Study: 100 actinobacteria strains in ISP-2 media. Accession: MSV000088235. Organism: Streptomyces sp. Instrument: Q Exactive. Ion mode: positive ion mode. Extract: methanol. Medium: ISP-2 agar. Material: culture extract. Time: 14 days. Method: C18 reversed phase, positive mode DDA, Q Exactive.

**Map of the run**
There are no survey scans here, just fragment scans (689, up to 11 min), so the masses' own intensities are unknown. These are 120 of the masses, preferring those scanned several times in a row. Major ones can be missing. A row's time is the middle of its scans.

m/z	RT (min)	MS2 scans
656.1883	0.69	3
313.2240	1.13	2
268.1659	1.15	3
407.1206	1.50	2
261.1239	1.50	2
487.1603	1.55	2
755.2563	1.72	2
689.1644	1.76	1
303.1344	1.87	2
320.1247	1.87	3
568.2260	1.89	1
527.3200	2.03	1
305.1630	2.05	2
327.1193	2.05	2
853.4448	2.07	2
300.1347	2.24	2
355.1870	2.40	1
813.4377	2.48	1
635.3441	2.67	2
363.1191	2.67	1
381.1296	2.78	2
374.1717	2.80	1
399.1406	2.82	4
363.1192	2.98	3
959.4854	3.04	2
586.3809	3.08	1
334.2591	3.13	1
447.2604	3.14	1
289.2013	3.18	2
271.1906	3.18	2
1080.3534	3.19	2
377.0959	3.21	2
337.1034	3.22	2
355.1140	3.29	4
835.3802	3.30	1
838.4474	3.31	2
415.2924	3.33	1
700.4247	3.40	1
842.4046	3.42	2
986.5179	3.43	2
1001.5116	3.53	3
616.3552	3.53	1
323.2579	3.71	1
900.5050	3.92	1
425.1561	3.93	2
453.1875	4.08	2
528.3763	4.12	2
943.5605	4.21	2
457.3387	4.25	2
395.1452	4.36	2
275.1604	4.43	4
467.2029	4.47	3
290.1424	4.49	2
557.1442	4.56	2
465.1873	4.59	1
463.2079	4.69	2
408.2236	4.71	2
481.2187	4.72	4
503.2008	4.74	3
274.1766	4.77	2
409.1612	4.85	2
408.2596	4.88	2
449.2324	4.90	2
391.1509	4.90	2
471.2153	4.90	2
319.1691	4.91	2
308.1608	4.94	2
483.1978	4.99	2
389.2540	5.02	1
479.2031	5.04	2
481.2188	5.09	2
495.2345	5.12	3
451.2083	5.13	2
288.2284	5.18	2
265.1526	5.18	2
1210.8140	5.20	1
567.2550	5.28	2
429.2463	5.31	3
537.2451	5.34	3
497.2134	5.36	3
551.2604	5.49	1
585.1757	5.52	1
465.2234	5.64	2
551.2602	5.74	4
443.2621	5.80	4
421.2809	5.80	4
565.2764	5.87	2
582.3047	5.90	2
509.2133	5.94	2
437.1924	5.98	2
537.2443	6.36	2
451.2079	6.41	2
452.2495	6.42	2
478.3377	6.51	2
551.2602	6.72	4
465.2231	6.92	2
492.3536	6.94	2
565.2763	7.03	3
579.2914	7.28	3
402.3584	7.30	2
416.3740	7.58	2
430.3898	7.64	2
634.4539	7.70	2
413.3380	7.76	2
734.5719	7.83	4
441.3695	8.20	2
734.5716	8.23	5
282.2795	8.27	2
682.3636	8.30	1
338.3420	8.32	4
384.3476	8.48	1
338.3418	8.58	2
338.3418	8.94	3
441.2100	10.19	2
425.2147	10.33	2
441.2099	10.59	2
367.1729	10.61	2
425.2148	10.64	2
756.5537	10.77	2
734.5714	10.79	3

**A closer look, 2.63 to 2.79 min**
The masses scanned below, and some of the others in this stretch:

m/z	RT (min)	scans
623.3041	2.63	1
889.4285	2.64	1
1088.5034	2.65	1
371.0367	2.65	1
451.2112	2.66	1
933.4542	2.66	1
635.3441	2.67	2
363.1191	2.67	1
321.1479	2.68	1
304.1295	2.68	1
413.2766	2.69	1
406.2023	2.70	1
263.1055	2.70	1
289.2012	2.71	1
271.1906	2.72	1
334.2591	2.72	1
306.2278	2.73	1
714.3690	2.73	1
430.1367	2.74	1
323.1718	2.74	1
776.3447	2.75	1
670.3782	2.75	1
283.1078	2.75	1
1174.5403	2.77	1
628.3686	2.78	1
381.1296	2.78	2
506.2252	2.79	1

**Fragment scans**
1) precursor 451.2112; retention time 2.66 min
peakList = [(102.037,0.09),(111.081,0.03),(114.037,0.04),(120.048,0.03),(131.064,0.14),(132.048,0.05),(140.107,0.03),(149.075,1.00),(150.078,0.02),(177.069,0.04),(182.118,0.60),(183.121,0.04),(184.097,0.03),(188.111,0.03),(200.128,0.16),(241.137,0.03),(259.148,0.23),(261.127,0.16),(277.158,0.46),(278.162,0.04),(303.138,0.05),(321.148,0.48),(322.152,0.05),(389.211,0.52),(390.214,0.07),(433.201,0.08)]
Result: Ranked ion formulas (unconfirmed): C19H35N2O8S+ 0.60. If right, neutral C19H34N2O8S, [M+H]+. Assuming C19H35N2O8S+: fragments: 433.201 C19H33N2O7S+, 389.211 C18H33N2O5S+, 321.148 C13H25N2O5S+, 303.138 C13H23N2O4S+, 277.158 C12H25N2O3S+, 261.127 C11H21N2O3S+, 259.148 C12H23N2O2S+, 200.128 C10H18NO3+, 182.118 C10H16NO2+, 149.075 C5H13N2OS+, 132.048 C5H10NOS+, 131.064 C5H11N2S+, 102.037 C4H8NS+.

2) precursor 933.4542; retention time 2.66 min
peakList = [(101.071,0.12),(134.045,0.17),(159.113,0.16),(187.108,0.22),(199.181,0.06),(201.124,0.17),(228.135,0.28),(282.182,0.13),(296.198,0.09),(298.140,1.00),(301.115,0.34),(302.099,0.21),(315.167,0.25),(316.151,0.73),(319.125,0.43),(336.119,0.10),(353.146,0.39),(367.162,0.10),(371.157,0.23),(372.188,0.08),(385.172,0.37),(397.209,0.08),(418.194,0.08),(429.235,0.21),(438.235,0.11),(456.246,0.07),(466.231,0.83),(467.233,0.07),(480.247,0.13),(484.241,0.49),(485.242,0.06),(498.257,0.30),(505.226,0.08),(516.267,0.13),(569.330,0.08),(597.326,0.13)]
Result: Low-mass fragments fit 159.113 C7H15N2O2+, 101.071 C4H9N2O+.

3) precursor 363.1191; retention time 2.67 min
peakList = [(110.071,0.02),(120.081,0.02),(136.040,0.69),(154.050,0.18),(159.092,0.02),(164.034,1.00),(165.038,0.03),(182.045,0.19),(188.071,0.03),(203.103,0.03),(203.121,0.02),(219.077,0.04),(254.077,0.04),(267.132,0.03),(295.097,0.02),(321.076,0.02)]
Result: The ion is C17H19N2O7+. Another ion of the same compound would help confirm this.
Peak assignments: 136.040 = C7H6NO2+ | 154.050 = C7H8NO3+ | 164.034 = C8H6NO3+ | 182.045 = C8H8NO4+

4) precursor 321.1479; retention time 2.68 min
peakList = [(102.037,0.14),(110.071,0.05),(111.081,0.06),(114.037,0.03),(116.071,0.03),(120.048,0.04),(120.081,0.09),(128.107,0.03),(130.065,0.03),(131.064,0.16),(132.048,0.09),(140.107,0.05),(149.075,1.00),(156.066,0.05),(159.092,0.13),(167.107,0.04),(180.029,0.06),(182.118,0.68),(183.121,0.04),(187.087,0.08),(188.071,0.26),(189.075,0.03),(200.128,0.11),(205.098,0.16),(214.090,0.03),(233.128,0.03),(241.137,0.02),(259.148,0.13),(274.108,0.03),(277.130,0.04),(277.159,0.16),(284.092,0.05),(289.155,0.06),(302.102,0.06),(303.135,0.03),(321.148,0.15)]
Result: Tentative composition C13H25N2O5S+.
Peak assignments: 102.037 = C4H8NS+ | 111.081 = C7H11O+ | 120.081 = C8H10N+ | 131.064 = C5H11N2S+ | 132.048 = C5H10NOS+ | 140.107 = C8H14NO+ | 149.075 = C5H13N2OS+ | 156.066 = C7H10NO3+ | 159.092 = C10H11N2+ | 182.118 = C10H16NO2+ | 187.087 = C11H11N2O+ | 188.071 = C11H10NO2+ | 200.128 = C10H18NO3+ | 205.098 = C11H13N2O2+ | 259.148 = C12H23N2O2S+ loss of CH2O3 | 277.159 = C12H25N2O3S+ loss of CO2 | 321.148 = precursor

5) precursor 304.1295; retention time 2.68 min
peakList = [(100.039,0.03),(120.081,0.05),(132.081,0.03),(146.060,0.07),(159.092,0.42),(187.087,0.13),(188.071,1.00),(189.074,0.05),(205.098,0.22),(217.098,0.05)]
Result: C15H18N3O4+; most likely C15H17N3O4 as [M+H]+. No structure assigned.
Candidates for C15H17N3O4 [M+H]+, with the chance of each: 18% CC(=O)NCC(=O)NC(Cc1c[nH]c2ccccc12)C(=O)O (in silico) | 82% none of these
Peak assignments: 120.081 = C8H10N+ | 146.060 = C9H8NO+ | 159.092 = C10H11N2+ | 187.087 = C11H11N2O+ | 188.071 = C11H10NO2+ | 205.098 = C11H13N2O2+ loss of C4H5NO2 | 217.098 = C12H13N2O2+ loss of C3H5NO2

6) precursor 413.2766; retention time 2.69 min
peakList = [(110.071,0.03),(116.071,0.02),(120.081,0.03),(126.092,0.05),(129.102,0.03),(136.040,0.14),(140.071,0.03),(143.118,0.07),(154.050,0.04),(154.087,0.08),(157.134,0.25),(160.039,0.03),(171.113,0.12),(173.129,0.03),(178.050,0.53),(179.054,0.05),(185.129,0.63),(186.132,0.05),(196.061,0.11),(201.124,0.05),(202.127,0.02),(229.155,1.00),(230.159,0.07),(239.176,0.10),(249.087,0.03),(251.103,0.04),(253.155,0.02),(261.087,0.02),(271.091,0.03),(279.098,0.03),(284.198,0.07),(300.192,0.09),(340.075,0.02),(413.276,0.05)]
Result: Tentative composition C20H37N4O5+.
Peak assignments: 126.092 = C7H12NO+ | 136.040 = C7H6NO2+ | 143.118 = C7H15N2O+ | 154.050 = C7H8NO3+ | 154.087 = C8H12NO2+ | 157.134 = C8H17N2O+ | 171.113 = C8H15N2O2+ | 178.050 = C9H8NO3+ | 185.129 = C9H17N2O2+ | 196.061 = C9H10NO4+ | 201.124 = C9H17N2O3+ | 229.155 = C11H21N2O3+ | 239.176 = C13H23N2O2+ | 284.198 = C14H26N3O3+ | 300.192 = C14H26N3O4+ | 413.276 = precursor

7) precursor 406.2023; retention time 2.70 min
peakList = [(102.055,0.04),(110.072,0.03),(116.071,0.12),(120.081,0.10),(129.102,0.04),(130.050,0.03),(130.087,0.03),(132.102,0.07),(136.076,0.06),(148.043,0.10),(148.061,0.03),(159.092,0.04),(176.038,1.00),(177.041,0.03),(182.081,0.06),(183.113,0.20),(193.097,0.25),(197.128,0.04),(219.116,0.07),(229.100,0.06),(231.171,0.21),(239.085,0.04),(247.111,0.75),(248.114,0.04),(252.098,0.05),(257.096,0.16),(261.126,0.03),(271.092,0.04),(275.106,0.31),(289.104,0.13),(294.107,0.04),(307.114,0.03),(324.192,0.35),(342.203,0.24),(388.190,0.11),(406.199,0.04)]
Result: Low-mass fragments fit 136.076 C8H10NO+, 132.102 C6H14NO2+, 120.081 C8H10N+, 116.071 C5H10NO2+.

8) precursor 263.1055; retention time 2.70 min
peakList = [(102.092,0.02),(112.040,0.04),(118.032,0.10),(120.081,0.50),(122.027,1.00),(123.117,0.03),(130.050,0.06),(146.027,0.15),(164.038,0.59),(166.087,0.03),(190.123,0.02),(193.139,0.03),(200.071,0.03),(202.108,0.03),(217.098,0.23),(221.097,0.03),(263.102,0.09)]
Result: C10H19N2O4S+; most likely C10H18N2O4S as [M+H]+. No structure assigned.
Peak assignments: 118.032 = C4H8NOS+ | 120.081 = C8H10N+ | 122.027 = C3H8NO2S+ | 130.050 = C5H8NO3+ | 146.027 = C5H8NO2S+ | 164.038 = C5H10NO3S+ loss of C5H9NO

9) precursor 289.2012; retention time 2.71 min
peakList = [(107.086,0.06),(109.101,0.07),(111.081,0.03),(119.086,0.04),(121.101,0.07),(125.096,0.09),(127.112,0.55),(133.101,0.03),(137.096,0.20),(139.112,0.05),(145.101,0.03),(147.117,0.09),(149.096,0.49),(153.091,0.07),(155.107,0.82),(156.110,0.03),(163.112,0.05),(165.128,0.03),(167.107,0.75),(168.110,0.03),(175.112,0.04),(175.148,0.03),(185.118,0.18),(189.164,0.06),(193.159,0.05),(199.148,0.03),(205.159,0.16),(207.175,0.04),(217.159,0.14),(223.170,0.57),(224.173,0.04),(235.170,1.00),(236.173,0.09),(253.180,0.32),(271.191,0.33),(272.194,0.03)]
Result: C15H29O5+; most likely C15H28O5 as [M+H]+. No structure assigned.
Peak assignments: 107.086 = C8H11+ | 109.101 = C8H13+ | 121.101 = C9H13+ | 125.096 = C8H13O+ | 127.112 = C8H15O+ | 137.096 = C9H13O+ | 139.112 = C9H15O+ | 147.117 = C11H15+ | 149.096 = C10H13O+ | 153.091 = C9H13O2+ | 155.107 = C9H15O2+ | 185.118 = C10H17O3+ | 189.164 = C14H21+ | 193.159 = C13H21O+ | 205.159 = C14H21O+ | 217.159 = C15H21O+ | 223.170 = C14H23O2+ | 235.170 = C15H23O2+ loss of 3 H2O | 253.180 = C15H25O3+ loss of 2 H2O | 271.191 = C15H27O4+ loss of H2O

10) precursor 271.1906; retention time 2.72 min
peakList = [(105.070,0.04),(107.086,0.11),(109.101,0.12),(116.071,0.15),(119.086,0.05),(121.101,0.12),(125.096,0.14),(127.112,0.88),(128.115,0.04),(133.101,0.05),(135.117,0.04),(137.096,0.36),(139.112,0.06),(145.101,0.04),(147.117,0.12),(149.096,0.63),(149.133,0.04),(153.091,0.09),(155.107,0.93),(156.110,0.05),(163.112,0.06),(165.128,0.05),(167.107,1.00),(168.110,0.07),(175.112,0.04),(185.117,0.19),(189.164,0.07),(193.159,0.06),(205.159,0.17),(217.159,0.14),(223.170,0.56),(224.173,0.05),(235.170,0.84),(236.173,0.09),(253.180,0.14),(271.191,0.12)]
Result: Comes out with scan 9, and the two masses fit one molecule, C15H28O5, as [M+H]+ there and [M+H-H2O]+ here. That would make the ion C15H27O4+.
Peak assignments: 105.070 = C8H9+ | 107.086 = C8H11+ | 109.101 = C8H13+ | 119.086 = C9H11+ | 121.101 = C9H13+ | 125.096 = C8H13O+ | 127.112 = C8H15O+ | 133.101 = C10H13+ | 135.117 = C10H15+ | 137.096 = C9H13O+ | 139.112 = C9H15O+ | 145.101 = C11H13+ | 147.117 = C11H15+ | 149.096 = C10H13O+ | 149.133 = C11H17+ | 153.091 = C9H13O2+ | 155.107 = C9H15O2+ | 165.128 = C11H17O+ | 167.107 = C10H15O2+ | 175.112 = C12H15O+ | 185.117 = C10H17O3+ loss of C5H10O | 189.164 = C14H21+ | 193.159 = C13H21O+ loss of C2H6O3 | 205.159 = C14H21O+ | 217.159 = C15H21O+ loss of 3 H2O | 223.170 = C14H23O2+ loss of CH4O2 | 235.170 = C15H23O2+ loss of 2 H2O | 253.180 = C15H25O3+ loss of H2O | 271.191 = precursor

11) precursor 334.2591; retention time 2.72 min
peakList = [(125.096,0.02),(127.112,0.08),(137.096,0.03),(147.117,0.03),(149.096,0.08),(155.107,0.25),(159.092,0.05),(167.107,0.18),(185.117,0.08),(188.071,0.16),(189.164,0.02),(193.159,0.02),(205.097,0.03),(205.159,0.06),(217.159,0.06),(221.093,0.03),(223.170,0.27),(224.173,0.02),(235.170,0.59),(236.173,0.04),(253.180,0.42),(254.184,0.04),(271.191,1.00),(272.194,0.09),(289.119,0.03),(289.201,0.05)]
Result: C17H36NO5+; most likely C17H32O5 as [M+NH4]+. No structure assigned.
Peak assignments: 127.112 = C8H15O+ | 149.096 = C10H13O+ | 155.107 = C9H15O2+ | 167.107 = C10H15O2+ | 205.159 = C14H21O+ | 217.159 = C15H21O+ | 223.170 = C14H23O2+ | 235.170 = C15H23O2+ | 253.180 = C15H25O3+ | 271.191 = C15H27O4+ | 289.201 = C15H29O5+ loss of C2H7N

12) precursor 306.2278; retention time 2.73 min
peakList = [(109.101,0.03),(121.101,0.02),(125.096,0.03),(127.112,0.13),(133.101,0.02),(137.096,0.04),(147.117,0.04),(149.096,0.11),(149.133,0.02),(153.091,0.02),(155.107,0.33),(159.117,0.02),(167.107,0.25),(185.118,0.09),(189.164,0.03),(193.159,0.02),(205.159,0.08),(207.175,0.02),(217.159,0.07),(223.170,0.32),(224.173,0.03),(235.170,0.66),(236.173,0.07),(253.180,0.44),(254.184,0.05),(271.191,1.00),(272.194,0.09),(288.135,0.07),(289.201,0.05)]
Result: Comes out with scan 9, and together they fit one molecule, C15H28O5, as [M+H]+ there and [M+NH4]+ here. That would make the ion C15H32NO5+.
Peak assignments: 127.112 = C8H15O+ | 149.096 = C10H13O+ | 155.107 = C9H15O2+ | 167.107 = C10H15O2+ | 205.159 = C14H21O+ | 217.159 = C15H21O+ | 223.170 = C14H23O2+ | 235.170 = C15H23O2+ | 253.180 = C15H25O3+ loss of 2 H2O + NH3 | 271.191 = C15H27O4+ loss of H2O + NH3 | 289.201 = C15H29O5+ loss of NH3

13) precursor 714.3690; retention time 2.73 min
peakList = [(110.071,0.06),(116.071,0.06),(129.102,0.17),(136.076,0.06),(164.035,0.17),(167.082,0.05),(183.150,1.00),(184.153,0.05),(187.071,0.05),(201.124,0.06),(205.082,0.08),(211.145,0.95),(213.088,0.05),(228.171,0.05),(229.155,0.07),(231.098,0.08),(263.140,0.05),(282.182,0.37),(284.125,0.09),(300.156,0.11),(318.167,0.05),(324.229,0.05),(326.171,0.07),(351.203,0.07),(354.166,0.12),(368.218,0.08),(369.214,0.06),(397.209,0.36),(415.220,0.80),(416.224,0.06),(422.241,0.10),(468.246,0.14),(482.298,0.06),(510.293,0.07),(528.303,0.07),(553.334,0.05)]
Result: Low-mass fragments fit 136.076 C8H10NO+, 129.102 C6H13N2O+, 116.071 C5H10NO2+.

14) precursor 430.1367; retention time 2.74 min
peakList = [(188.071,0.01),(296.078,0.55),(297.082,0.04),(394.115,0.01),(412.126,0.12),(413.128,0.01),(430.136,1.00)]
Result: Tentatively O=c1[nH]c(=O)c2nc(-c3c[nH]c4ccccc34)c(=O)n(CC(O)C(O)C(O)CO)c2[nH]1 (C19H19N5O7, [M+H]+). Class: Pteridines and derivatives.
Candidates for C19H19N5O7 [M+H]+, with the chance of each: 63% O=c1[nH]c(=O)c2nc(-c3c[nH]c4ccccc34)c(=O)n(CC(O)C(O)C(O)CO)c2[nH]1 | 37% none of these
Peak assignments: 296.078 = C14H10N5O3+ | 412.126 = C19H18N5O6+ loss of H2O | 430.136 = precursor

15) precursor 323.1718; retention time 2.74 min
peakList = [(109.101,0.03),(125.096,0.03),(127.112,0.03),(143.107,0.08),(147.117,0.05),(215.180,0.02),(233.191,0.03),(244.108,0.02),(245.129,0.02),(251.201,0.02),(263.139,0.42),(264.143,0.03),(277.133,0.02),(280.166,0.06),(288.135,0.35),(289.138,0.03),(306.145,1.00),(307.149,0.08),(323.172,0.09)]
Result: Tentative composition C15H23N4O4+.
Peak assignments: 143.107 = C8H15O2+ | 147.117 = C11H15+ | 263.139 = C14H19N2O3+ loss of CH4N2O | 280.166 = C14H22N3O3+ loss of HNCO | 288.135 = C15H18N3O3+ loss of H2O + NH3 | 306.145 = C15H20N3O4+ loss of NH3 | 323.172 = precursor

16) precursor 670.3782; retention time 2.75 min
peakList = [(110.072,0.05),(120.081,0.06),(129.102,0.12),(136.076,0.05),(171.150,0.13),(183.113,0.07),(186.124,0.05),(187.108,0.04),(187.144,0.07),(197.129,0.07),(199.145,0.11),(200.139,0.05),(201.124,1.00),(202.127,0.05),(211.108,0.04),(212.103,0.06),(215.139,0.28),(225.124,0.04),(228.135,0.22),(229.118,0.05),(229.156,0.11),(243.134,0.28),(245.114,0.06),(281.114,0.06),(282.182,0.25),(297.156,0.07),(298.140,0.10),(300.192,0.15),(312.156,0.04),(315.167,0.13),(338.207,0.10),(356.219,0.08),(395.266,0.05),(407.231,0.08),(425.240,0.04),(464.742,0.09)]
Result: Low-mass fragments fit 171.150 C9H19N2O+, 129.102 C6H13N2O+, 120.081 C8H10N+.

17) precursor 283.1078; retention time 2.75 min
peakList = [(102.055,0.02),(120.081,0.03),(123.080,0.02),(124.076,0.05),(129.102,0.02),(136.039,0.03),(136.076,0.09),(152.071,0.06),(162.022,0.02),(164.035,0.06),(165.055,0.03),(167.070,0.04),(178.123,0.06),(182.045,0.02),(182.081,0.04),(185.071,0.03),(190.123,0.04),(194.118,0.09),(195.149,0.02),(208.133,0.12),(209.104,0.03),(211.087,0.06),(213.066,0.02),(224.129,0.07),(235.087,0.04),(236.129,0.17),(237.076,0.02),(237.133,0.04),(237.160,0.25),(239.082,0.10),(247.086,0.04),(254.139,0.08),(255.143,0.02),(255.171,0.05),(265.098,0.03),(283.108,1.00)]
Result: Tentative composition C16H15N2O3+. A better scan would help confirm this.

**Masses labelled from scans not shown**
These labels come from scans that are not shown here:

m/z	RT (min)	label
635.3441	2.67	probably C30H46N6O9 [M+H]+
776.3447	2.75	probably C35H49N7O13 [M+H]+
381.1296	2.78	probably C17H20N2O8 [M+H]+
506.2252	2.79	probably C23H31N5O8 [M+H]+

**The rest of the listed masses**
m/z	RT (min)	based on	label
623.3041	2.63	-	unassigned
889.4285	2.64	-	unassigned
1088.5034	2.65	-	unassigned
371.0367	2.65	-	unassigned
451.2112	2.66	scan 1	unassigned
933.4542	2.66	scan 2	unassigned
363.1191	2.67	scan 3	probably C17H19N2O7+
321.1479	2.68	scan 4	tentatively C13H25N2O5S+
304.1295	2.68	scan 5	probably C15H17N3O4 [M+H]+
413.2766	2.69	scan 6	tentatively C20H37N4O5+
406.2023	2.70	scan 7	unassigned
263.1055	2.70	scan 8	probably C10H18N2O4S [M+H]+
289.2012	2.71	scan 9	probably C15H28O5 [M+H]+
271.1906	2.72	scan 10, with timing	probably [M+H-H2O]+ of the molecule that gives 289.2012 (C15H28O5)
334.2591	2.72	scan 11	probably C17H32O5 [M+NH4]+
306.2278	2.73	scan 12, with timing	probably [M+NH4]+ of the molecule that gives 289.2012 (C15H28O5)
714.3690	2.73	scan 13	unassigned
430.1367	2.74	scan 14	tentatively O=c1[nH]c(=O)c2nc(-c3c[nH]c4ccccc34)c(=O)n(CC(O)C(O)C(O)CO)c2[nH]1, C19H19N5O7 [M+H]+
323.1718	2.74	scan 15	tentatively C15H23N4O4+
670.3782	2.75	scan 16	unassigned
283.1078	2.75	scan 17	tentatively C16H15N2O3+
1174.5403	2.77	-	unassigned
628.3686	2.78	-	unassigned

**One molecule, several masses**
- At 2.71 min, 3 masses probably come from one molecule, C15H28O5: 289.2012 [M+H]+, 306.2278 [M+NH4]+ and 271.1906 [M+H-H2O]+.